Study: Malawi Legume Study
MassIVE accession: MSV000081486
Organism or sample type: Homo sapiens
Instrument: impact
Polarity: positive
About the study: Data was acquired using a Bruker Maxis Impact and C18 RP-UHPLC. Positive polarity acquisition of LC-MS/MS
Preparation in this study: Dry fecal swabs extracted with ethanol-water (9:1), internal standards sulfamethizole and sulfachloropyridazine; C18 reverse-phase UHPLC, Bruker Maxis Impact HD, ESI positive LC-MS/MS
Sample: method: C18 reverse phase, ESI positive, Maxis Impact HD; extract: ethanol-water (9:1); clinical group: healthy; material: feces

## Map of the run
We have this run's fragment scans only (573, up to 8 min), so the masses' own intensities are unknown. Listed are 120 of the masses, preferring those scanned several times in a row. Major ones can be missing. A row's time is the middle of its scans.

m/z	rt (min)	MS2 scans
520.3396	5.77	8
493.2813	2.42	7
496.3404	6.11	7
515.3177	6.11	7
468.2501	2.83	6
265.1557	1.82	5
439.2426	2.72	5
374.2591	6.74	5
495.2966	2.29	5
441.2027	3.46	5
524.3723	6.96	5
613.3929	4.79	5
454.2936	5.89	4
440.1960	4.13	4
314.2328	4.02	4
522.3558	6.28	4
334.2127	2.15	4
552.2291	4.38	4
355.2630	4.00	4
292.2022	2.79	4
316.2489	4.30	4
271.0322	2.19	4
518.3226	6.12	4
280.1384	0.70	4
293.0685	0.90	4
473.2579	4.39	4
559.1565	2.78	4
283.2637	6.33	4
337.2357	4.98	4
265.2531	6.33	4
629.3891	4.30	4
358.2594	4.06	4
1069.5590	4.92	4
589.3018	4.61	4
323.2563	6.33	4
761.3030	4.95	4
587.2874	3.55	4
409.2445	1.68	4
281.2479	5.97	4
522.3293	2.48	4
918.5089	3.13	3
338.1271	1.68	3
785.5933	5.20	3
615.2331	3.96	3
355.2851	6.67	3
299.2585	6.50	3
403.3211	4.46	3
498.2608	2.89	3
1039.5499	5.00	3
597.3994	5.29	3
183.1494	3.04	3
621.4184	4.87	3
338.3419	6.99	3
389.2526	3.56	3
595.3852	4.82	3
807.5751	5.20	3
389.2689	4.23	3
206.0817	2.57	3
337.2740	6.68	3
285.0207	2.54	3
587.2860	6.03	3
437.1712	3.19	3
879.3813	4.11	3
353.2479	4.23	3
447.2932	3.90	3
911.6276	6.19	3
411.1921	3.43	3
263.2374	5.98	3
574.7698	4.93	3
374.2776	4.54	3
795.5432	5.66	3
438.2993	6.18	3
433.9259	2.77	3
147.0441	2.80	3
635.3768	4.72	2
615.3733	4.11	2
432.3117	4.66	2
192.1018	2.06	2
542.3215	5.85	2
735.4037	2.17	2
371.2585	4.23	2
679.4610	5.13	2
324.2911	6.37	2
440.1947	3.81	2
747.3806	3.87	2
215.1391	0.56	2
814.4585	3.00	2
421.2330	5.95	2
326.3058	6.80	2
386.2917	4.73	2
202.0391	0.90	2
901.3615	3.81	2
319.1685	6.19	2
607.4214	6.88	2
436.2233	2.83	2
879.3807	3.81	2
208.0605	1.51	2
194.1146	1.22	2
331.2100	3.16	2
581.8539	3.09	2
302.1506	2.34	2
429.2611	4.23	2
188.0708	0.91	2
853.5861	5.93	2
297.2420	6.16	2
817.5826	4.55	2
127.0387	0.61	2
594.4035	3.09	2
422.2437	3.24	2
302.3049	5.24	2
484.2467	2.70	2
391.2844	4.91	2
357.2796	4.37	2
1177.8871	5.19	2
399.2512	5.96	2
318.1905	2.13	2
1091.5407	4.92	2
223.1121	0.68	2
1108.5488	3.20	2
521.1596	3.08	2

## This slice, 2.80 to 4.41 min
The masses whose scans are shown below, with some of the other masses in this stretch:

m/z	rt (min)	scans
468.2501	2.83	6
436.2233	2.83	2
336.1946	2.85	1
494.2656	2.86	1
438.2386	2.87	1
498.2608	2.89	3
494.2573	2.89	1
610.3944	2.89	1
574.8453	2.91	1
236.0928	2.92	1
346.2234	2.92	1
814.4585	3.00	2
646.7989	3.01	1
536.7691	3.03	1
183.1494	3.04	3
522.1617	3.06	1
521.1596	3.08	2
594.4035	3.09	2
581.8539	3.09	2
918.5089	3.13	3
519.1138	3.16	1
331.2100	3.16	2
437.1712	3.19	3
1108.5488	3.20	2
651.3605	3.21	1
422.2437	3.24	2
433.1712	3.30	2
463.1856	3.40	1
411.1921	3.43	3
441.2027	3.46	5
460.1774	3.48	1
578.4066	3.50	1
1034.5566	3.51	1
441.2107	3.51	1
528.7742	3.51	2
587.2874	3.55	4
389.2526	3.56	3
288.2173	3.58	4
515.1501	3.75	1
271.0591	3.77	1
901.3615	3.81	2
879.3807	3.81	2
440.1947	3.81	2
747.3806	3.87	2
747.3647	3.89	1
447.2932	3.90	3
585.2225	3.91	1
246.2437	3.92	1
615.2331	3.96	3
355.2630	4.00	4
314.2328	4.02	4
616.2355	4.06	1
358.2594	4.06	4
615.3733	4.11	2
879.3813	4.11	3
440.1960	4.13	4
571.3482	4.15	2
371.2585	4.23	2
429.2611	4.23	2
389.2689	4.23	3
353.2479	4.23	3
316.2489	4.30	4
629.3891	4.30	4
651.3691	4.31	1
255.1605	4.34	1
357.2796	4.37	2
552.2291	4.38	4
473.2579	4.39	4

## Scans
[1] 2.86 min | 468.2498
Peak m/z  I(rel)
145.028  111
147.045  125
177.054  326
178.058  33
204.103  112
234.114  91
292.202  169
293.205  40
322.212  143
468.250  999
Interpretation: Tentatively COc1cc(C=CC(=O)NCCCCN(CCCN)C(=O)C=Cc2ccc(O)cc2)ccc1O or a related isomer (C26H33N3O5, [M+H]+). Likely class: Cinnamic acids and derivatives.
Annotated peaks:
- m/z 468.250 C26H34N3O5+ precursor
- m/z 322.212 C17H28N3O3+
- m/z 292.202 C16H26N3O2+
- m/z 234.114 C13H16NO3+
- m/z 204.103 C12H14NO2+
- m/z 177.054 C10H9O3+
- m/z 147.045 C9H7O2+
- m/z 145.028 C9H5O2+
Possible structures for C26H33N3O5 [M+H]+ (probability):
- COc1cc(C=CC(=O)NCCCCN(CCCN)C(=O)C=Cc2ccc(O)cc2)ccc1O 12%
- COc1cc(C=CC(=O)NCCCCNCCCNC(=O)C=Cc2ccc(O)cc2)ccc1O 11%
- COc1cc(C=CC(=O)N(CCCCN)CCCNC(=O)C=Cc2ccc(O)cc2)ccc1O 10%
- COc1cc(C=CC(=O)NCCCNCCCCNC(=O)C=Cc2ccc(O)cc2)ccc1O 5%
- other 62%

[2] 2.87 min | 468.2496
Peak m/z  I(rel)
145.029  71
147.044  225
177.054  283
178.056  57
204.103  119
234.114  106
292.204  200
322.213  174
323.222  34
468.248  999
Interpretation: Tentatively COc1cc(C=CC(=O)NCCCCN(CCCN)C(=O)C=Cc2ccc(O)cc2)ccc1O or a related isomer (C26H33N3O5, [M+H]+).
Annotated peaks:
- m/z 468.248 C26H34N3O5+ precursor
- m/z 322.213 C17H28N3O3+
- m/z 234.114 C13H16NO3+
- m/z 204.103 C12H14NO2+
- m/z 177.054 C10H9O3+
- m/z 147.044 C9H7O2+
- m/z 145.029 C9H5O2+
Possible structures for C26H33N3O5 [M+H]+ (probability):
- COc1cc(C=CC(=O)NCCCCN(CCCN)C(=O)C=Cc2ccc(O)cc2)ccc1O 12%
- COc1cc(C=CC(=O)NCCCCNCCCNC(=O)C=Cc2ccc(O)cc2)ccc1O 11%
- COc1cc(C=CC(=O)N(CCCCN)CCCNC(=O)C=Cc2ccc(O)cc2)ccc1O 10%
- COc1cc(C=CC(=O)NCCCNCCCCNC(=O)C=Cc2ccc(O)cc2)ccc1O 5%
- other 62%

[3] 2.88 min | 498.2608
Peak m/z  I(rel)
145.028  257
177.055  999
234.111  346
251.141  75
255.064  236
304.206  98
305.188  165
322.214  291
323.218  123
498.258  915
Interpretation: Ion C27H36N3O6+, likely [M+H]+ of C27H35N3O6; structure open. A better scan would help confirm this.
Annotated peaks:
- m/z 498.258 C27H36N3O6+ precursor
- m/z 322.214 C17H28N3O3+
- m/z 304.206 C22H26N+
- m/z 251.141 C13H19N2O3+
- m/z 234.111 C13H16NO3+
- m/z 177.055 C10H9O3+
- m/z 145.028 C9H5O2+
Possible structures for C27H35N3O6 [M+H]+ (probability):
- COc1cc(C=CC(=O)NCCCN(CCCCN)C(=O)C=Cc2ccc(O)c(OC)c2)ccc1O 26%
- Di-feruloyl-spermidine, COc1cc(C=CC(=O)NCCCCNCCCNC(=O)C=Cc2ccc(O)c(OC)c2)ccc1O 16%
- COc1cc(C=CC(=O)NCCCCN(CCCN)C(=O)C=Cc2ccc(O)c(OC)c2)ccc1O 4%
- other 54%

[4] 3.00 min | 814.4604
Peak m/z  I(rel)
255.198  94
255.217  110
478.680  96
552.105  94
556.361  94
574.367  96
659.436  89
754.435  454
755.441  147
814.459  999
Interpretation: Neutral losses: C2H4O2 to 754.435.

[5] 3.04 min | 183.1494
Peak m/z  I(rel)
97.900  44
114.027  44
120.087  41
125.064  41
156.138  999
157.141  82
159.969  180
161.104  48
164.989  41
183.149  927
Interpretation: Ion C10H19N2O+, likely [M+H]+ of C10H18N2O; structure open. A better scan would help confirm this.
Annotated peaks:
- m/z 183.149 C10H19N2O+ precursor
- m/z 156.138 C9H18NO+

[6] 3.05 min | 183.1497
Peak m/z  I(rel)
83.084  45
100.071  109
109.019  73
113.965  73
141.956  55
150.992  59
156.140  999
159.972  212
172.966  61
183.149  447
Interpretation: The ion is C10H19N2O+. A better scan would help confirm this. Some main peaks are unassigned, so the spectrum may be mixed.

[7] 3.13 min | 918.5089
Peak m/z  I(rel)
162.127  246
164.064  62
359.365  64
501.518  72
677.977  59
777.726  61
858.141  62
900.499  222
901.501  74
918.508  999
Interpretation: Neutral losses: H2O to 900.499. Small ions: 162.127 C11H16N+.

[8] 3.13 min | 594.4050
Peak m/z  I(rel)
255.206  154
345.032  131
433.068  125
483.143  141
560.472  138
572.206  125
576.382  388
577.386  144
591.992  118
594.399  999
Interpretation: Best ion formula, uncertain: C33H56NO8+. A better scan would help confirm this. Some main peaks are unassigned, so the spectrum may be mixed.

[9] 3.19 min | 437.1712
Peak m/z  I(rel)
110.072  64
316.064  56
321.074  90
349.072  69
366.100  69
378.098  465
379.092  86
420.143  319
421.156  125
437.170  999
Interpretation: Neutral losses: NH3 to 420.143, C3H9N to 378.098.

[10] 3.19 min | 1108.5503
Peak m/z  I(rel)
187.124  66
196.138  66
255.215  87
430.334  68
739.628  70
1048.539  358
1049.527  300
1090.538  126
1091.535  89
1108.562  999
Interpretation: Neutral losses: H2O to 1090.538.

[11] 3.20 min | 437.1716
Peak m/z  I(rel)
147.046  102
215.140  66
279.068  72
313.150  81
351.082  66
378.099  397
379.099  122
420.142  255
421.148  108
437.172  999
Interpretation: Neutral losses: NH3 to 420.142, C3H9N to 378.099.

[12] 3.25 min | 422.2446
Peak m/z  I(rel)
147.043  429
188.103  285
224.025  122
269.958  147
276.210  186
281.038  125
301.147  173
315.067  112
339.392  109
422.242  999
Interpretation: Best ion formula, uncertain: C25H32N3O3+.

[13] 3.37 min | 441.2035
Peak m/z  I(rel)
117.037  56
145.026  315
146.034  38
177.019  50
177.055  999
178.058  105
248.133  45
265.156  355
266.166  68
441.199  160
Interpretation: [M+H]+ of C24H28N2O6, probably Diferuloyl putrescine, COc1cc(C=CC(=O)NCCCCNC(=O)C=Cc2ccc(O)c(OC)c2)ccc1O. Likely class: Cinnamic acids and derivatives.
Annotated peaks:
- m/z 441.199 C24H29N2O6+ precursor
- m/z 265.156 C14H21N2O3+ (piece *NCCCCNC(=O)C=Cc1ccc(O)c(OC)c1)
- m/z 177.055 C10H9O3+ feruloyl acylium
- m/z 177.019 C9H5O4+
Possible structures for C24H28N2O6 [M+H]+ (probability):
- Diferuloyl putrescine, COc1cc(C=CC(=O)NCCCCNC(=O)C=Cc2ccc(O)c(OC)c2)ccc1O 80%
- other 20%

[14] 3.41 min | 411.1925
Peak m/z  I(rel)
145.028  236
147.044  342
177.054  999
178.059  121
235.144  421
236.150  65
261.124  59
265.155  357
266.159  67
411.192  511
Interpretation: [M+H]+ of C23H26N2O5, probably COc1cc(C=CC(=O)NCCCCNC(=O)C=Cc2ccc(O)cc2)ccc1O. Likely class: Cinnamic acids and derivatives.
Annotated peaks:
- m/z 411.192 C23H27N2O5+ precursor
- m/z 265.155 C14H21N2O3+
- m/z 261.124 C14H17N2O3+
- m/z 235.144 C13H19N2O2+ (piece *NCCCCNC(=O)C=Cc1ccc(O)cc1)
- m/z 177.054 C10H9O3+ feruloyl acylium
- m/z 147.044 C9H7O2+ coumaroyl acylium
- m/z 145.028 C9H5O2+
Possible structures for C23H26N2O5 [M+H]+ (probability):
- COc1cc(C=CC(=O)NCCCCNC(=O)C=Cc2ccc(O)cc2)ccc1O 72%
- Coumaroyl feruloylputrescine, COc1cc(C=CC(=O)N(CCCCN)C(=O)C=Cc2ccc(O)cc2)ccc1O 4%
- other 24%

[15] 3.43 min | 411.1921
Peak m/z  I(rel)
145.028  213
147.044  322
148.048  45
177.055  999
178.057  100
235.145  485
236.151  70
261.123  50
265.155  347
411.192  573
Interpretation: [M+H]+ of C23H26N2O5, probably COc1cc(C=CC(=O)NCCCCNC(=O)C=Cc2ccc(O)cc2)ccc1O.
Annotated peaks:
- m/z 411.192 C23H27N2O5+ precursor
- m/z 265.155 C14H21N2O3+
- m/z 261.123 C14H17N2O3+
- m/z 235.145 C13H19N2O2+ (piece *NCCCCNC(=O)C=Cc1ccc(O)cc1)
- m/z 177.055 C10H9O3+ feruloyl acylium
- m/z 147.044 C9H7O2+ coumaroyl acylium
- m/z 145.028 C9H5O2+
Possible structures for C23H26N2O5 [M+H]+ (probability):
- COc1cc(C=CC(=O)NCCCCNC(=O)C=Cc2ccc(O)cc2)ccc1O 71%
- Coumaroyl feruloylputrescine, COc1cc(C=CC(=O)N(CCCCN)C(=O)C=Cc2ccc(O)cc2)ccc1O 4%
- other 25%

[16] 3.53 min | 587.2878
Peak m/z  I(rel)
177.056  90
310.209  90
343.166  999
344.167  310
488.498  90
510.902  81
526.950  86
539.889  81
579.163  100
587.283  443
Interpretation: Best ion formula, uncertain: C33H39N4O6+.
Annotated peaks:
- m/z 587.283 C33H39N4O6+ precursor
- m/z 343.166 C19H23N2O4+
- m/z 177.056 C10H9O3+

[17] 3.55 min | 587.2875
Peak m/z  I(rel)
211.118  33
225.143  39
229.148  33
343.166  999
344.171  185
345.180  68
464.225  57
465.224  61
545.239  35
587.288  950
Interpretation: Best ion formula, uncertain: C33H39N4O6+.
Annotated peaks:
- m/z 587.288 C33H39N4O6+ precursor
- m/z 465.224 C28H33O6+
- m/z 464.225 C31H30NO3+
- m/z 345.180 C19H25N2O4+
- m/z 343.166 C19H23N2O4+
Possible structures for C33H38N4O6 [M+H]+ (probability):
- C=CC1=C(C)C(Cc2[nH]c(C=c3[nH]c(=CC4=NC(=O)C(C)C4=CC)c(C)c3CCC(=O)O)c(CCC(=O)O)c2C)NC1=O 8%
- Phycourobilin, C=CC1=C(C)C(CC2=NC(=Cc3[nH]c(CC4NC(=O)C(C)=C4C=C)c(C)c3CCC(=O)O)C(CCC(=O)O)=C2C)NC1=O 6%
- other 86%

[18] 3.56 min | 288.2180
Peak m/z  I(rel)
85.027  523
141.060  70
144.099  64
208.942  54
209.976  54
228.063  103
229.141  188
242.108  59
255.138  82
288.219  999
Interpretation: The ion is C15H30NO4+.

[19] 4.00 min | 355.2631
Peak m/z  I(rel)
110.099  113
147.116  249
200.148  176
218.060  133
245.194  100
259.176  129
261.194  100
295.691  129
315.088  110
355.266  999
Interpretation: Best ion formula, uncertain: C24H35O2+.

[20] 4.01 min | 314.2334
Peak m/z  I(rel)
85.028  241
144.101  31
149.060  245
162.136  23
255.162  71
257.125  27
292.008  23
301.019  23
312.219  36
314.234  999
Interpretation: Best ion formula, uncertain: C17H32NO4+. Likely class: Fatty Acyls.
Annotated peaks:
- m/z 314.234 C17H32NO4+ precursor
- m/z 149.060 C9H9O2+
- m/z 144.101 C7H14NO2+
- m/z 85.028 C4H5O2+

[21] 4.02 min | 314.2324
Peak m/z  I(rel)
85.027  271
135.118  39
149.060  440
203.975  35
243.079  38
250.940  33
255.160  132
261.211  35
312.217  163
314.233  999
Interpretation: Best ion formula, uncertain: C17H32NO4+.
Annotated peaks:
- m/z 314.233 C17H32NO4+ precursor
- m/z 255.160 C14H23O4+
- m/z 149.060 C9H9O2+
- m/z 135.118 C10H15+
- m/z 85.027 C4H5O2+

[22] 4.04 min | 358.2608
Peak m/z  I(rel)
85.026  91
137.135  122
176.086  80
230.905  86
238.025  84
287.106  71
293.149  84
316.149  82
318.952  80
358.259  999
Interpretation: Best ion formula, uncertain: C19H36NO5+. A better scan would help confirm this.

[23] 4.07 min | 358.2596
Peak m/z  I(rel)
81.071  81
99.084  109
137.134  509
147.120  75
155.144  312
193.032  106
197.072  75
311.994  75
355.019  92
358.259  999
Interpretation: Best ion formula, uncertain: C19H36NO5+.

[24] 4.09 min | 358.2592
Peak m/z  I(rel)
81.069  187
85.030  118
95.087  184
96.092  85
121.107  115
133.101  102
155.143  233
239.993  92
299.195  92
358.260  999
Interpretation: Best ion formula, uncertain: C19H36NO5+.

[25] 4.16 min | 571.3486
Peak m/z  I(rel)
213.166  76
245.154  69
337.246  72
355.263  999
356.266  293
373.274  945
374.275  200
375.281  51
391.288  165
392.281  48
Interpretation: The ion is C30H51O10+. Some main peaks are unassigned, so the spectrum may be mixed.

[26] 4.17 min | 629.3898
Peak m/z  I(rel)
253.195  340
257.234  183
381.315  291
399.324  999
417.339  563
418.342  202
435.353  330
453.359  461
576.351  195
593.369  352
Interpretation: Best ion formula, uncertain: C33H57O11+. Likely class: Steroids and steroid derivatives.
Annotated peaks:
- m/z 593.369 C33H53O9+
- m/z 453.359 C27H49O5+
- m/z 417.339 C27H45O3+
- m/z 399.324 C27H43O2+
- m/z 253.195 C19H25+

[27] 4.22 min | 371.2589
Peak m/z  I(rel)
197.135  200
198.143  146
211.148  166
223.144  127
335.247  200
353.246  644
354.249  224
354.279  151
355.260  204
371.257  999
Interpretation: The ion is C24H35O3+.

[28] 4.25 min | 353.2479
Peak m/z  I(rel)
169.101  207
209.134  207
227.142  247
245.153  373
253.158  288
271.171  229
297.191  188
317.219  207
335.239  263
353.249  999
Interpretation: Best ion formula, uncertain: C24H33O2+. May be an in-source fragment.

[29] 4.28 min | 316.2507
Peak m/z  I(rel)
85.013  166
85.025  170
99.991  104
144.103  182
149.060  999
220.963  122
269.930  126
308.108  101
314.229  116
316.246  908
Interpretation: Best ion formula, uncertain: C17H34NO4+. A better scan would help confirm this.
Annotated peaks:
- m/z 316.246 C17H34NO4+ precursor
- m/z 149.060 C9H9O2+
- m/z 144.103 C7H14NO2+

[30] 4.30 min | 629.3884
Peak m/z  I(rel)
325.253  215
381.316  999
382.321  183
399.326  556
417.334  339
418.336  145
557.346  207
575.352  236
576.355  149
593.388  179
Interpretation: Best ion formula, uncertain: C33H57O11+.

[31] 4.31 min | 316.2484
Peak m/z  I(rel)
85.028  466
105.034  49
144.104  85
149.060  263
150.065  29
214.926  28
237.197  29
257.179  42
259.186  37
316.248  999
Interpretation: Best ion formula, uncertain: C17H34NO4+. A better scan would help confirm this.
Annotated peaks:
- m/z 316.248 C17H34NO4+ precursor
- m/z 149.060 C9H9O2+
- m/z 105.034 C7H5O+
- m/z 85.028 C4H5O2+

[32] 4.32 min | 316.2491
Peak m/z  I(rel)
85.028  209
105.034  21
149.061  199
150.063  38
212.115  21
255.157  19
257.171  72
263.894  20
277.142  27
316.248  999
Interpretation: Best ion formula, uncertain: C17H34NO4+.
Annotated peaks:
- m/z 316.248 C17H34NO4+ precursor
- m/z 149.061 C9H9O2+
- m/z 105.034 C7H5O+
- m/z 85.028 C4H5O2+

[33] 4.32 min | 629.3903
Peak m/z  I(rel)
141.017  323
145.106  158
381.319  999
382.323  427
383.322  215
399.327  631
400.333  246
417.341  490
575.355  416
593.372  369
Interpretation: Best ion formula, uncertain: C33H57O11+. Likely class: Steroids and steroid derivatives.
Annotated peaks:
- m/z 593.372 C33H53O9+
- m/z 575.355 C33H51O8+
- m/z 399.327 C27H43O2+
- m/z 141.017 C6H5O4+

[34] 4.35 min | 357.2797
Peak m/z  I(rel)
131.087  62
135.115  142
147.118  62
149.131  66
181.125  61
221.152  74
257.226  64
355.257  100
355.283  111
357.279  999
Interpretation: Best ion formula, uncertain: C24H37O2+.

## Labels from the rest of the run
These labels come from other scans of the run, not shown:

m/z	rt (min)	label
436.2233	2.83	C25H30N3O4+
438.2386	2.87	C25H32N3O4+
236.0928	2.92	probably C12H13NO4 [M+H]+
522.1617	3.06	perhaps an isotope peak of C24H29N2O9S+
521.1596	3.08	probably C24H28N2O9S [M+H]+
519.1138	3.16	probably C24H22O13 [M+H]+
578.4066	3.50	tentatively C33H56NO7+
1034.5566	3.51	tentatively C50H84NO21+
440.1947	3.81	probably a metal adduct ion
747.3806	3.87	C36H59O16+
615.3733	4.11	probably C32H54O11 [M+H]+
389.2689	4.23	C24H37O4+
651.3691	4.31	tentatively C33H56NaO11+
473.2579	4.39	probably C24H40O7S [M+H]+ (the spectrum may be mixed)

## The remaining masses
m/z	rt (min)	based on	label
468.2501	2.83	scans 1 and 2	tentatively COc1cc(C=CC(=O)NCCCCN(CCCN)C(=O)C=Cc2ccc(O)cc2)ccc1O or an isomer, C26H33N3O5 [M+H]+
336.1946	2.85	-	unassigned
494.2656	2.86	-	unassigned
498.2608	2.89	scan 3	probably C27H35N3O6 [M+H]+
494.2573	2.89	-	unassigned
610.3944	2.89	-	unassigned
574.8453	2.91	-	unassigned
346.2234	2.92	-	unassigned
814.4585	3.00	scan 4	unassigned
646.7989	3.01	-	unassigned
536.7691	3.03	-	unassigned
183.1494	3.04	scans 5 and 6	probably C10H18N2O [M+H]+
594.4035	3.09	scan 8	tentatively C33H56NO8+ (the spectrum may be mixed)
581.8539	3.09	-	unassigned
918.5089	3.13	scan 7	unassigned
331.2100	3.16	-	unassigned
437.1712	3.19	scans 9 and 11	unassigned
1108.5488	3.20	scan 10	unassigned
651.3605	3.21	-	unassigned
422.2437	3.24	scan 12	tentatively C25H32N3O3+
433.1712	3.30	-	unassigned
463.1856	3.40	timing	probably [M+Na]+ of the molecule that gives 441.2027 (likely Diferuloyl putrescine)
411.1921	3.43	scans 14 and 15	likely COc1cc(C=CC(=O)NCCCCNC(=O)C=Cc2ccc(O)cc2)ccc1O, C23H26N2O5 [M+H]+
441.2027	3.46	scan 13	likely Diferuloyl putrescine, C24H28N2O6 [M+H]+
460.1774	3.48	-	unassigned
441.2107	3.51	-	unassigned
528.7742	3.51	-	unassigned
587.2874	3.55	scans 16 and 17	tentatively C33H39N4O6+
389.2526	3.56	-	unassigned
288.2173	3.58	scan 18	probably C15H30NO4+
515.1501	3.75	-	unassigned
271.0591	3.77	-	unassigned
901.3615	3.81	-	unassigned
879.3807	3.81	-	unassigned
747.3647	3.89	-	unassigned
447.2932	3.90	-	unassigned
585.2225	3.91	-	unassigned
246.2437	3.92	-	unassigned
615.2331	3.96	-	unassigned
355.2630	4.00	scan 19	tentatively C24H35O2+
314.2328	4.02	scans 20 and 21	tentatively C17H32NO4+
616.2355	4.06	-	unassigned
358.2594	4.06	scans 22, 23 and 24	tentatively C19H36NO5+
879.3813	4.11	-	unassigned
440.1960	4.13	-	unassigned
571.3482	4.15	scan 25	probably C30H51O10+ (the spectrum may be mixed)
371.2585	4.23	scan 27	probably C24H35O3+
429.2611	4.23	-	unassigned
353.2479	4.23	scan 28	tentatively C24H33O2+
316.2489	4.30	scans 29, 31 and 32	tentatively C17H34NO4+
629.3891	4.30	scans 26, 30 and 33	tentatively C33H57O11+
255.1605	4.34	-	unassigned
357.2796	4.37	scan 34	tentatively C24H37O2+
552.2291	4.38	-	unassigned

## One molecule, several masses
- At 3.46 min, 2 masses probably come from one molecule, likely Diferuloyl putrescine (C24H28N2O6): 441.2027 [M+H]+ and 463.1856 [M+Na]+.